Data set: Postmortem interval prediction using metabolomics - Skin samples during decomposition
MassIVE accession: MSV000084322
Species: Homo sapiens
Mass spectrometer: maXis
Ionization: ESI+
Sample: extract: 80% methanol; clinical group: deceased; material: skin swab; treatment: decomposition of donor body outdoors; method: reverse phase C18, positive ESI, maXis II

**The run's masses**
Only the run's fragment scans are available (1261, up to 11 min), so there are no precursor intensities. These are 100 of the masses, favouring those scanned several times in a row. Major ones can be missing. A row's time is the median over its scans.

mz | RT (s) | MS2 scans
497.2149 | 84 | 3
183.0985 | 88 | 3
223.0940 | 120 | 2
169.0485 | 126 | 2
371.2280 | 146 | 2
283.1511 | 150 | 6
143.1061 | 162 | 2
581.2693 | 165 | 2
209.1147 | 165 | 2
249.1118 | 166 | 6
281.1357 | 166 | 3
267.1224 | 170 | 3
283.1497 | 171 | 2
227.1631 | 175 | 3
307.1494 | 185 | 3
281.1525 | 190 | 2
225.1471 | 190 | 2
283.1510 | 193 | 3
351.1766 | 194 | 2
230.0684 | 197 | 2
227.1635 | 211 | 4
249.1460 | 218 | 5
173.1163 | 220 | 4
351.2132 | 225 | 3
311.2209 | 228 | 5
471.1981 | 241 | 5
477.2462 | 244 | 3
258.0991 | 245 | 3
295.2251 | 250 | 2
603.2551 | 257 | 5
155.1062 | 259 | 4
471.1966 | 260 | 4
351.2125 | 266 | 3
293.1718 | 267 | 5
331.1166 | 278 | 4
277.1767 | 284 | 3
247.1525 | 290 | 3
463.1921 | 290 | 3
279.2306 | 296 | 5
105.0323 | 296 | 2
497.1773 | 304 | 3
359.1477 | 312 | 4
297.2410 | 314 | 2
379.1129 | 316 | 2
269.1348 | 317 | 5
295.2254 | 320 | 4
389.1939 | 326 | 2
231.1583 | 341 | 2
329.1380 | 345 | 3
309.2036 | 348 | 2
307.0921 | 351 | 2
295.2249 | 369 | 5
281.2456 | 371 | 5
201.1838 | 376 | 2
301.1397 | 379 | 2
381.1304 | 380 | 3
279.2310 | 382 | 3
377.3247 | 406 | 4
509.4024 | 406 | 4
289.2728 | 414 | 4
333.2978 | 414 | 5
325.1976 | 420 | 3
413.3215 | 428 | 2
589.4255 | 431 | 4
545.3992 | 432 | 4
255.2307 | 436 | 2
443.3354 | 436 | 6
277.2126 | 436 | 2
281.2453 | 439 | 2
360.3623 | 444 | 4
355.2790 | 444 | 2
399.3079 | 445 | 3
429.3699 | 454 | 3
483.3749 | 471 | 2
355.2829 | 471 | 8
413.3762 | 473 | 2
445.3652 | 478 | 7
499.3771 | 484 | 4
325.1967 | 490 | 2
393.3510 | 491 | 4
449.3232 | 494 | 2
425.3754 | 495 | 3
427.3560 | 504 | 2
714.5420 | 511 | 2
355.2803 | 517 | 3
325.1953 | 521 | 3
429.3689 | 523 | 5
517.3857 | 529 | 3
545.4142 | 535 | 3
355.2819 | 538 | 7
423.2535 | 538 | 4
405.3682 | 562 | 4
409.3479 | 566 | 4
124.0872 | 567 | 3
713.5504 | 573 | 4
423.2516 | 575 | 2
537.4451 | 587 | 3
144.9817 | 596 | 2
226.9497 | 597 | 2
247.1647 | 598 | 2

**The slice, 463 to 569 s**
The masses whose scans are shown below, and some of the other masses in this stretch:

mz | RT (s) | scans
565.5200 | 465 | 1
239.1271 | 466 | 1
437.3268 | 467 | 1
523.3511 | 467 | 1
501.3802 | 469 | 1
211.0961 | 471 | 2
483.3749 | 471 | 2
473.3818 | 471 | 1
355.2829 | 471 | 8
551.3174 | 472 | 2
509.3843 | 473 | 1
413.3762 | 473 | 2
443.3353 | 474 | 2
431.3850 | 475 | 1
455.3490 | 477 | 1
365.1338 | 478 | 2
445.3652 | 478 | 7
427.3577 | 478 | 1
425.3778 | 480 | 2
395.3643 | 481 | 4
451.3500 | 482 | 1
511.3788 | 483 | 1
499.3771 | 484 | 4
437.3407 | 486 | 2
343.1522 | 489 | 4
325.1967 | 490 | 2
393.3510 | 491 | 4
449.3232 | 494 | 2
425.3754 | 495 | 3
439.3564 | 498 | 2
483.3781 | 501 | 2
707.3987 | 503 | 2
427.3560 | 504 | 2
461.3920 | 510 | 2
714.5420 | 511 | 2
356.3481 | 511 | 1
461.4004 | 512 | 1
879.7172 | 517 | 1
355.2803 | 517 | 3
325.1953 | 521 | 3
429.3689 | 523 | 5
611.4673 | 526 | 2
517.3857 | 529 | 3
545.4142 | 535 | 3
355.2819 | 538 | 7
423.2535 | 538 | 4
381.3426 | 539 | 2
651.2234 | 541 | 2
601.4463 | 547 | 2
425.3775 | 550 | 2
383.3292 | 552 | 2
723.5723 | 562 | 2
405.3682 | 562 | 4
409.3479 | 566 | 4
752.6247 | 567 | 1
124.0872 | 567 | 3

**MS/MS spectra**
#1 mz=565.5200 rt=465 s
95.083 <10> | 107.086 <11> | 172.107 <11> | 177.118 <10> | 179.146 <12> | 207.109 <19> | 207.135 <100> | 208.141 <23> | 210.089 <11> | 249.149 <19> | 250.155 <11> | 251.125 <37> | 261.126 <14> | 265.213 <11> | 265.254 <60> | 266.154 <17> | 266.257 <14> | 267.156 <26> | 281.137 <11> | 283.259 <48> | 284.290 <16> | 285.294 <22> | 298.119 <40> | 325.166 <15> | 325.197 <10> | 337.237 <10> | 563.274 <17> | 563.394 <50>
Ion formula C36H69O4+; adduct and structure open. This scan alone may not settle the call. Much of the strong signal is not assigned to this ion.

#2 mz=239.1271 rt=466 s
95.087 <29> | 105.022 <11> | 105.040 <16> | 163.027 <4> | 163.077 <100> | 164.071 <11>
C13H19O4+; most likely C13H18O4 as [M+H]+. No structure assigned. This scan alone may not settle the call.
Assigned peaks: 95.087: C7H11+ | 163.077: C10H11O2+ (C3H8O2 lost)

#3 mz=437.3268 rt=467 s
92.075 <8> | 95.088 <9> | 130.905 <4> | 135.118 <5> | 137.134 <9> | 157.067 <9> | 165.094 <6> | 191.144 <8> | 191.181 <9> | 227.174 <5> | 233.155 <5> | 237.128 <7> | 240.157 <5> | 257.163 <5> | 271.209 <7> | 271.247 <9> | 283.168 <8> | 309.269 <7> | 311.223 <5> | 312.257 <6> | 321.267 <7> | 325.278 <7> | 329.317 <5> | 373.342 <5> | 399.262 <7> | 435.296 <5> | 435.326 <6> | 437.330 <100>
By mass alone: 137.134 C10H17+, 135.118 C10H15+. No confident formula. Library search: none.

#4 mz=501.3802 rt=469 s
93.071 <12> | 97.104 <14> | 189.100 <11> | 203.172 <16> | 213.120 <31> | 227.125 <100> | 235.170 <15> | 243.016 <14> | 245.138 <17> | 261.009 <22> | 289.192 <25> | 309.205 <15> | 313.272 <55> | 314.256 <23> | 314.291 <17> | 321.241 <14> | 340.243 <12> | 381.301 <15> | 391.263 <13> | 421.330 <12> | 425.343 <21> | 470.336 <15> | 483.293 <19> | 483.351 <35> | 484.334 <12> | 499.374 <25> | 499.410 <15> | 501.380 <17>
Best ion formula, uncertain: C28H53O7+. This scan alone may not settle the call.

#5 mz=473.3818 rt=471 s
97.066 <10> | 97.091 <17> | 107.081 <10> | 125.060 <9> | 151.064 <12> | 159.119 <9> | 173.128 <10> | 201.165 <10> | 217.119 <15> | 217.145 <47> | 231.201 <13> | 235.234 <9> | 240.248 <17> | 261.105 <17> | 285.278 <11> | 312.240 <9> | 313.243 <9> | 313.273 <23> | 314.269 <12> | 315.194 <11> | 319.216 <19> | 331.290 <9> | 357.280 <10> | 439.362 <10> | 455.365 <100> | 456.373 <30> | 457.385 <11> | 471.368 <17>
Ion formula C27H53O6+; adduct and structure open. This scan alone may not settle the call.

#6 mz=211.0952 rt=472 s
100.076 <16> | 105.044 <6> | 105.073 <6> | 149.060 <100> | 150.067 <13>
C11H15O4+; most likely C11H14O4 as [M+H]+. No structure assigned.
Assigned peaks: 149.060: C9H9O2+ (C2H6O2 lost)

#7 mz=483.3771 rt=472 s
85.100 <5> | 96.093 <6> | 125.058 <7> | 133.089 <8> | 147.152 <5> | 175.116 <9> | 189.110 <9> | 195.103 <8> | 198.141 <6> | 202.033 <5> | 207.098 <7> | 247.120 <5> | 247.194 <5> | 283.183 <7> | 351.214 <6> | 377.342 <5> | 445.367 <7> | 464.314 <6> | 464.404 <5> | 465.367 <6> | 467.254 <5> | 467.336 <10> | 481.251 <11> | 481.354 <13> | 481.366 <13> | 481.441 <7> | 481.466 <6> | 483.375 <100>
Best ion formula, uncertain: C30H52NaO3+. Another ion of the same compound would help confirm this.

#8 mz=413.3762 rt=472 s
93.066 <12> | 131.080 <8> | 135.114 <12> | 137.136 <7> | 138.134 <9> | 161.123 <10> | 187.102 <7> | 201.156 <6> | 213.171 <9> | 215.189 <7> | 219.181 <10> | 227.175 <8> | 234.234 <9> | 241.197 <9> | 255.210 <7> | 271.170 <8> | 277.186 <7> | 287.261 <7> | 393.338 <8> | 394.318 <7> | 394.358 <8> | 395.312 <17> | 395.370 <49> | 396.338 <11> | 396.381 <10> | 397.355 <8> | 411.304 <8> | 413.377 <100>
Best ion formula, uncertain: C29H49O+.

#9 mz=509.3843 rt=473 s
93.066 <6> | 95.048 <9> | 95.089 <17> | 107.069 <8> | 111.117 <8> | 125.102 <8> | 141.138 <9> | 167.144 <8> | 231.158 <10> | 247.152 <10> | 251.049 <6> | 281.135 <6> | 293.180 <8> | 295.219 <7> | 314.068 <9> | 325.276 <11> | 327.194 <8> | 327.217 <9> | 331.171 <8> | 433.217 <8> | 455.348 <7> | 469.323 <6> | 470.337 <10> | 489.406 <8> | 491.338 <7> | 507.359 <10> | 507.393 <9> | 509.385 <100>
Best ion formula, uncertain: C30H53O6+. This scan alone may not settle the call.

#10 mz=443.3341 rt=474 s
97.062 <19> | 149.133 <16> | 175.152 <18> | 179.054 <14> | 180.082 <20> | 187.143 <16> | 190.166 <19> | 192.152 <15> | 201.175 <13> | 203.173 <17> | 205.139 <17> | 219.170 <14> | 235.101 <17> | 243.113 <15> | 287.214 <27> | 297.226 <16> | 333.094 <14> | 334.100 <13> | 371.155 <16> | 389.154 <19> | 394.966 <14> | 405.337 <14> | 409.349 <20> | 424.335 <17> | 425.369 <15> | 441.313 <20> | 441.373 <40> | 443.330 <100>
Neutral losses: H2S to 409.349. By mass alone: 149.133 C11H17+. No confident formula. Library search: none.

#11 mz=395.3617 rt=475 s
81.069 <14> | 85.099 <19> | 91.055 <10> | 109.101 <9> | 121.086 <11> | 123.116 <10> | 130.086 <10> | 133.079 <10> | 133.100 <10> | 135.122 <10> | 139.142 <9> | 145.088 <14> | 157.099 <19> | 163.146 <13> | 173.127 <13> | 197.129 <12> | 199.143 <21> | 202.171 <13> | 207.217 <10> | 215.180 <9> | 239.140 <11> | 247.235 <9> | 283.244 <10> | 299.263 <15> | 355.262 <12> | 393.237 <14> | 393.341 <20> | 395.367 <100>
Best ion formula, uncertain: C29H47+. This scan alone may not settle the call. Much of the strong signal is not assigned to this ion.

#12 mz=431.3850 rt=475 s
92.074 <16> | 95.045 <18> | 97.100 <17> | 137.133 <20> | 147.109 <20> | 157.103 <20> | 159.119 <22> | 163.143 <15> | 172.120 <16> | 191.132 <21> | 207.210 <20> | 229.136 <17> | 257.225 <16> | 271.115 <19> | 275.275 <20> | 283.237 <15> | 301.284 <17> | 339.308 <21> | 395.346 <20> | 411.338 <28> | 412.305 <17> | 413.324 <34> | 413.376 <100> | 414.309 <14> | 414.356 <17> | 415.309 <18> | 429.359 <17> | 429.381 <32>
Ion formula C29H51O2+; adduct and structure open. This scan alone may not settle the call. Much of the strong signal is not assigned to this ion.

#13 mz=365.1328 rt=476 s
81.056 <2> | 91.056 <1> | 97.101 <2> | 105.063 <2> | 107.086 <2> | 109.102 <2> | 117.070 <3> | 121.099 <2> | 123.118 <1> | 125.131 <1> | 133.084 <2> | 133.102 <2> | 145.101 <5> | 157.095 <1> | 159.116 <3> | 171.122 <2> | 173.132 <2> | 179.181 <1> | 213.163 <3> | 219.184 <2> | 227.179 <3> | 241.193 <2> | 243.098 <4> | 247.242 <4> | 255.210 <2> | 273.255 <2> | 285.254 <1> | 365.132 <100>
Ion formula C20H22NaO5+; adduct and structure open. Another ion of the same compound would help confirm this.

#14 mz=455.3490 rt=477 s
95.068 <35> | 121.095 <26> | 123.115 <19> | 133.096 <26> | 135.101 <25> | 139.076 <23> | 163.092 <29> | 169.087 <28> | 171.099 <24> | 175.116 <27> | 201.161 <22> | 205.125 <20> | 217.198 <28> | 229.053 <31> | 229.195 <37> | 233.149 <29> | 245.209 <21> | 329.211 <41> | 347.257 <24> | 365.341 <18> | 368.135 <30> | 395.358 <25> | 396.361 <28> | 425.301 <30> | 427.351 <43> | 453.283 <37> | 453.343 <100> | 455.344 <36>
Best ion formula, uncertain: C30H47O3+. This scan alone may not settle the call. Much of the strong signal is not assigned to this ion.

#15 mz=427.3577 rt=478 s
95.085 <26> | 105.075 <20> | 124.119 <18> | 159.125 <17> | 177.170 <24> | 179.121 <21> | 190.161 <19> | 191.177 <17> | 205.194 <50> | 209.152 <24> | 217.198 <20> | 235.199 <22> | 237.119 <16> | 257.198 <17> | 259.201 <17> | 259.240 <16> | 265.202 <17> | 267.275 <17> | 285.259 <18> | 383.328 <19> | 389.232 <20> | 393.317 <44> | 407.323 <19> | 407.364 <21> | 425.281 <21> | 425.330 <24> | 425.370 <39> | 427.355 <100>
Best ion formula, uncertain: C29H47O2+. This scan alone may not settle the call. Much of the strong signal is not assigned to this ion.

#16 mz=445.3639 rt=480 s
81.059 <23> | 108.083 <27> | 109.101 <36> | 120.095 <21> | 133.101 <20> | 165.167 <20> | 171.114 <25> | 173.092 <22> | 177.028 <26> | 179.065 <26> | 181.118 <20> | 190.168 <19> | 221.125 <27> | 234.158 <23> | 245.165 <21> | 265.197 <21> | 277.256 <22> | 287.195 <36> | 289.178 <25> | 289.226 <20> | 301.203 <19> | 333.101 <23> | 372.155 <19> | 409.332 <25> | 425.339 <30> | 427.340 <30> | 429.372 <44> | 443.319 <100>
Best ion formula, uncertain: C29H49O3+. This scan alone may not settle the call. Much of the strong signal is not assigned to this ion.

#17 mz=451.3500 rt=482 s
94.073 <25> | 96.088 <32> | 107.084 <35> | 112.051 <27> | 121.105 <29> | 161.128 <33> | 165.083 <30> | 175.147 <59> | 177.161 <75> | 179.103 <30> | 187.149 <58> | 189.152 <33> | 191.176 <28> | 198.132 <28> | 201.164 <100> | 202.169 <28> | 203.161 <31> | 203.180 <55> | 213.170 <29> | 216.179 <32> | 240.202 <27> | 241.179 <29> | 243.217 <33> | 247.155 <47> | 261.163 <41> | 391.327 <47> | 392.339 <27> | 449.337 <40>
Neutral losses: C2H4O2 to 391.327. No confident formula. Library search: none.

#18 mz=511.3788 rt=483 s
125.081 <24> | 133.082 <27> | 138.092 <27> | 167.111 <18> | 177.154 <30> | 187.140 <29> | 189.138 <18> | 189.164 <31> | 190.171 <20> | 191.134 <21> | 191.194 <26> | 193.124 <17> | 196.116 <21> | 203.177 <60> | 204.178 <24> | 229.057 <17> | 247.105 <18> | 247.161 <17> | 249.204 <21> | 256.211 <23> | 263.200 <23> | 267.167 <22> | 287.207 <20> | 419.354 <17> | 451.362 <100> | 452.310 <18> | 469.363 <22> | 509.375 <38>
Best ion formula, uncertain: C33H51O4+. This scan alone may not settle the call. Much of the strong signal is not assigned to this ion.

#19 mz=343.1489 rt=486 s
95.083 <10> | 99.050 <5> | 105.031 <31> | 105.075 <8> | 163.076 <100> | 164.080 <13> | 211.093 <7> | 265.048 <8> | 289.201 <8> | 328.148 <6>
Tentatively Di(propylene glycol) dibenzoate, CC(COCC(C)OC(=O)c1ccccc1)OC(=O)c1ccccc1 (C20H22O5, [M+H]+). This scan alone may not settle the call.
Assigned peaks: 163.076: C10H11O2+
Ranked candidates for C20H22O5 [M+H]+: Di(propylene glycol) dibenzoate, CC(COCC(C)OC(=O)c1ccccc1)OC(=O)c1ccccc1 (52%) | 3-(3-benzoyloxypropoxy)propyl benzoate, O=C(OCCCOCCCOC(=O)c1ccccc1)c1ccccc1 (8%) | 2-(2-benzoyloxypropoxy)propyl benzoate, CC(COC(=O)c1ccccc1)OCC(C)OC(=O)c1ccccc1 (8%) | 3-(2-benzoyloxypropoxy)propyl benzoate, CC(COCCCOC(=O)c1ccccc1)OC(=O)c1ccccc1 (3%) | something else (29%)

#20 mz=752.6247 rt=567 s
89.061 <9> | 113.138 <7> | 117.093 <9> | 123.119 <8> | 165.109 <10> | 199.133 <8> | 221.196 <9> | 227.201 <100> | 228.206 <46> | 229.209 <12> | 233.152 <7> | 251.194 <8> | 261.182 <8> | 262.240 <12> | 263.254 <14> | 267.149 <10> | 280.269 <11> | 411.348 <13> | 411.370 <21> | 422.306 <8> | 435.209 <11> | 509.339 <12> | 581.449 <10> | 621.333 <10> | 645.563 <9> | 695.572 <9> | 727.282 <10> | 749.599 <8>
By mass alone: 117.093 C6H13O2+, 89.061 C4H9O2+. No confident formula. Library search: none.

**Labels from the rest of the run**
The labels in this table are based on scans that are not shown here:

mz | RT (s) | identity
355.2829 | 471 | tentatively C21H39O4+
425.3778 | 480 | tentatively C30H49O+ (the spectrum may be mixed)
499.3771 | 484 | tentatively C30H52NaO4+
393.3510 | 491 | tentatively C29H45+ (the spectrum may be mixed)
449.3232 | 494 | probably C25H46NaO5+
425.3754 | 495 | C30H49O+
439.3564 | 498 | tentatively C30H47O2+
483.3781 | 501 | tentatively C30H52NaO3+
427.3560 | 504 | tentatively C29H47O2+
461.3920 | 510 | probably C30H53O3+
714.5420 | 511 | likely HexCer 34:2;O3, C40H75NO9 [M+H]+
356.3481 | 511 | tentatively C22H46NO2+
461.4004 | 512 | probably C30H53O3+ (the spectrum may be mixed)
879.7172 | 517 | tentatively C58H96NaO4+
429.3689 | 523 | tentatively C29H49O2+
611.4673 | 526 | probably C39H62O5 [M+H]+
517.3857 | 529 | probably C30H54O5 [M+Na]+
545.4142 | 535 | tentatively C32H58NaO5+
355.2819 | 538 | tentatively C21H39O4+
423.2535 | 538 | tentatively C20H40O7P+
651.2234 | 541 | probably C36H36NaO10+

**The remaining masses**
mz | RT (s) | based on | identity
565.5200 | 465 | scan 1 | probably C36H69O4+ (the spectrum may be mixed)
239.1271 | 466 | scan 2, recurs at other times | probably C13H18O4 [M+H]+ (perhaps background, or a peak's tail)
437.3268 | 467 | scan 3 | unassigned
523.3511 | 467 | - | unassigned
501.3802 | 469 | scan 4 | tentatively C28H53O7+
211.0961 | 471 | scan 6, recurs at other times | probably C11H14O4 [M+H]+ (perhaps background, or a peak's tail)
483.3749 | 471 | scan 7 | tentatively C30H52NaO3+
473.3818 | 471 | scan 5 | probably C27H53O6+
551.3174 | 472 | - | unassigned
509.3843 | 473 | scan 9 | tentatively C30H53O6+
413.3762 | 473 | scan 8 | tentatively C29H49O+
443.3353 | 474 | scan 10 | unassigned
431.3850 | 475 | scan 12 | probably C29H51O2+ (the spectrum may be mixed)
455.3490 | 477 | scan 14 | tentatively C30H47O3+ (the spectrum may be mixed)
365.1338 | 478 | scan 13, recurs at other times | probably C20H22NaO5+ (perhaps background, or a peak's tail)
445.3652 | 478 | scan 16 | tentatively C29H49O3+ (the spectrum may be mixed)
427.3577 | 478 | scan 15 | tentatively C29H47O2+ (the spectrum may be mixed)
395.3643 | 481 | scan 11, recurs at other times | tentatively C29H47+ (the spectrum may be mixed) (perhaps background, or a peak's tail)
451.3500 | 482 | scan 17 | unassigned
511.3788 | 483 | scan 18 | tentatively C33H51O4+ (the spectrum may be mixed)
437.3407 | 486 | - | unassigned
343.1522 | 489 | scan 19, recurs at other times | tentatively Di(propylene glycol) dibenzoate, C20H22O5 [M+H]+, usually a lab contaminant (perhaps background, or a peak's tail)
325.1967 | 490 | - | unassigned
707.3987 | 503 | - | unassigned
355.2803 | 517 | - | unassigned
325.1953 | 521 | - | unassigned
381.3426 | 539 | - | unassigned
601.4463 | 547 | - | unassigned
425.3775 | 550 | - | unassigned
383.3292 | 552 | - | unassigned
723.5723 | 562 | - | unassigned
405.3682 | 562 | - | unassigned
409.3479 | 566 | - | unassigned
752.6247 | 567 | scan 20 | unassigned
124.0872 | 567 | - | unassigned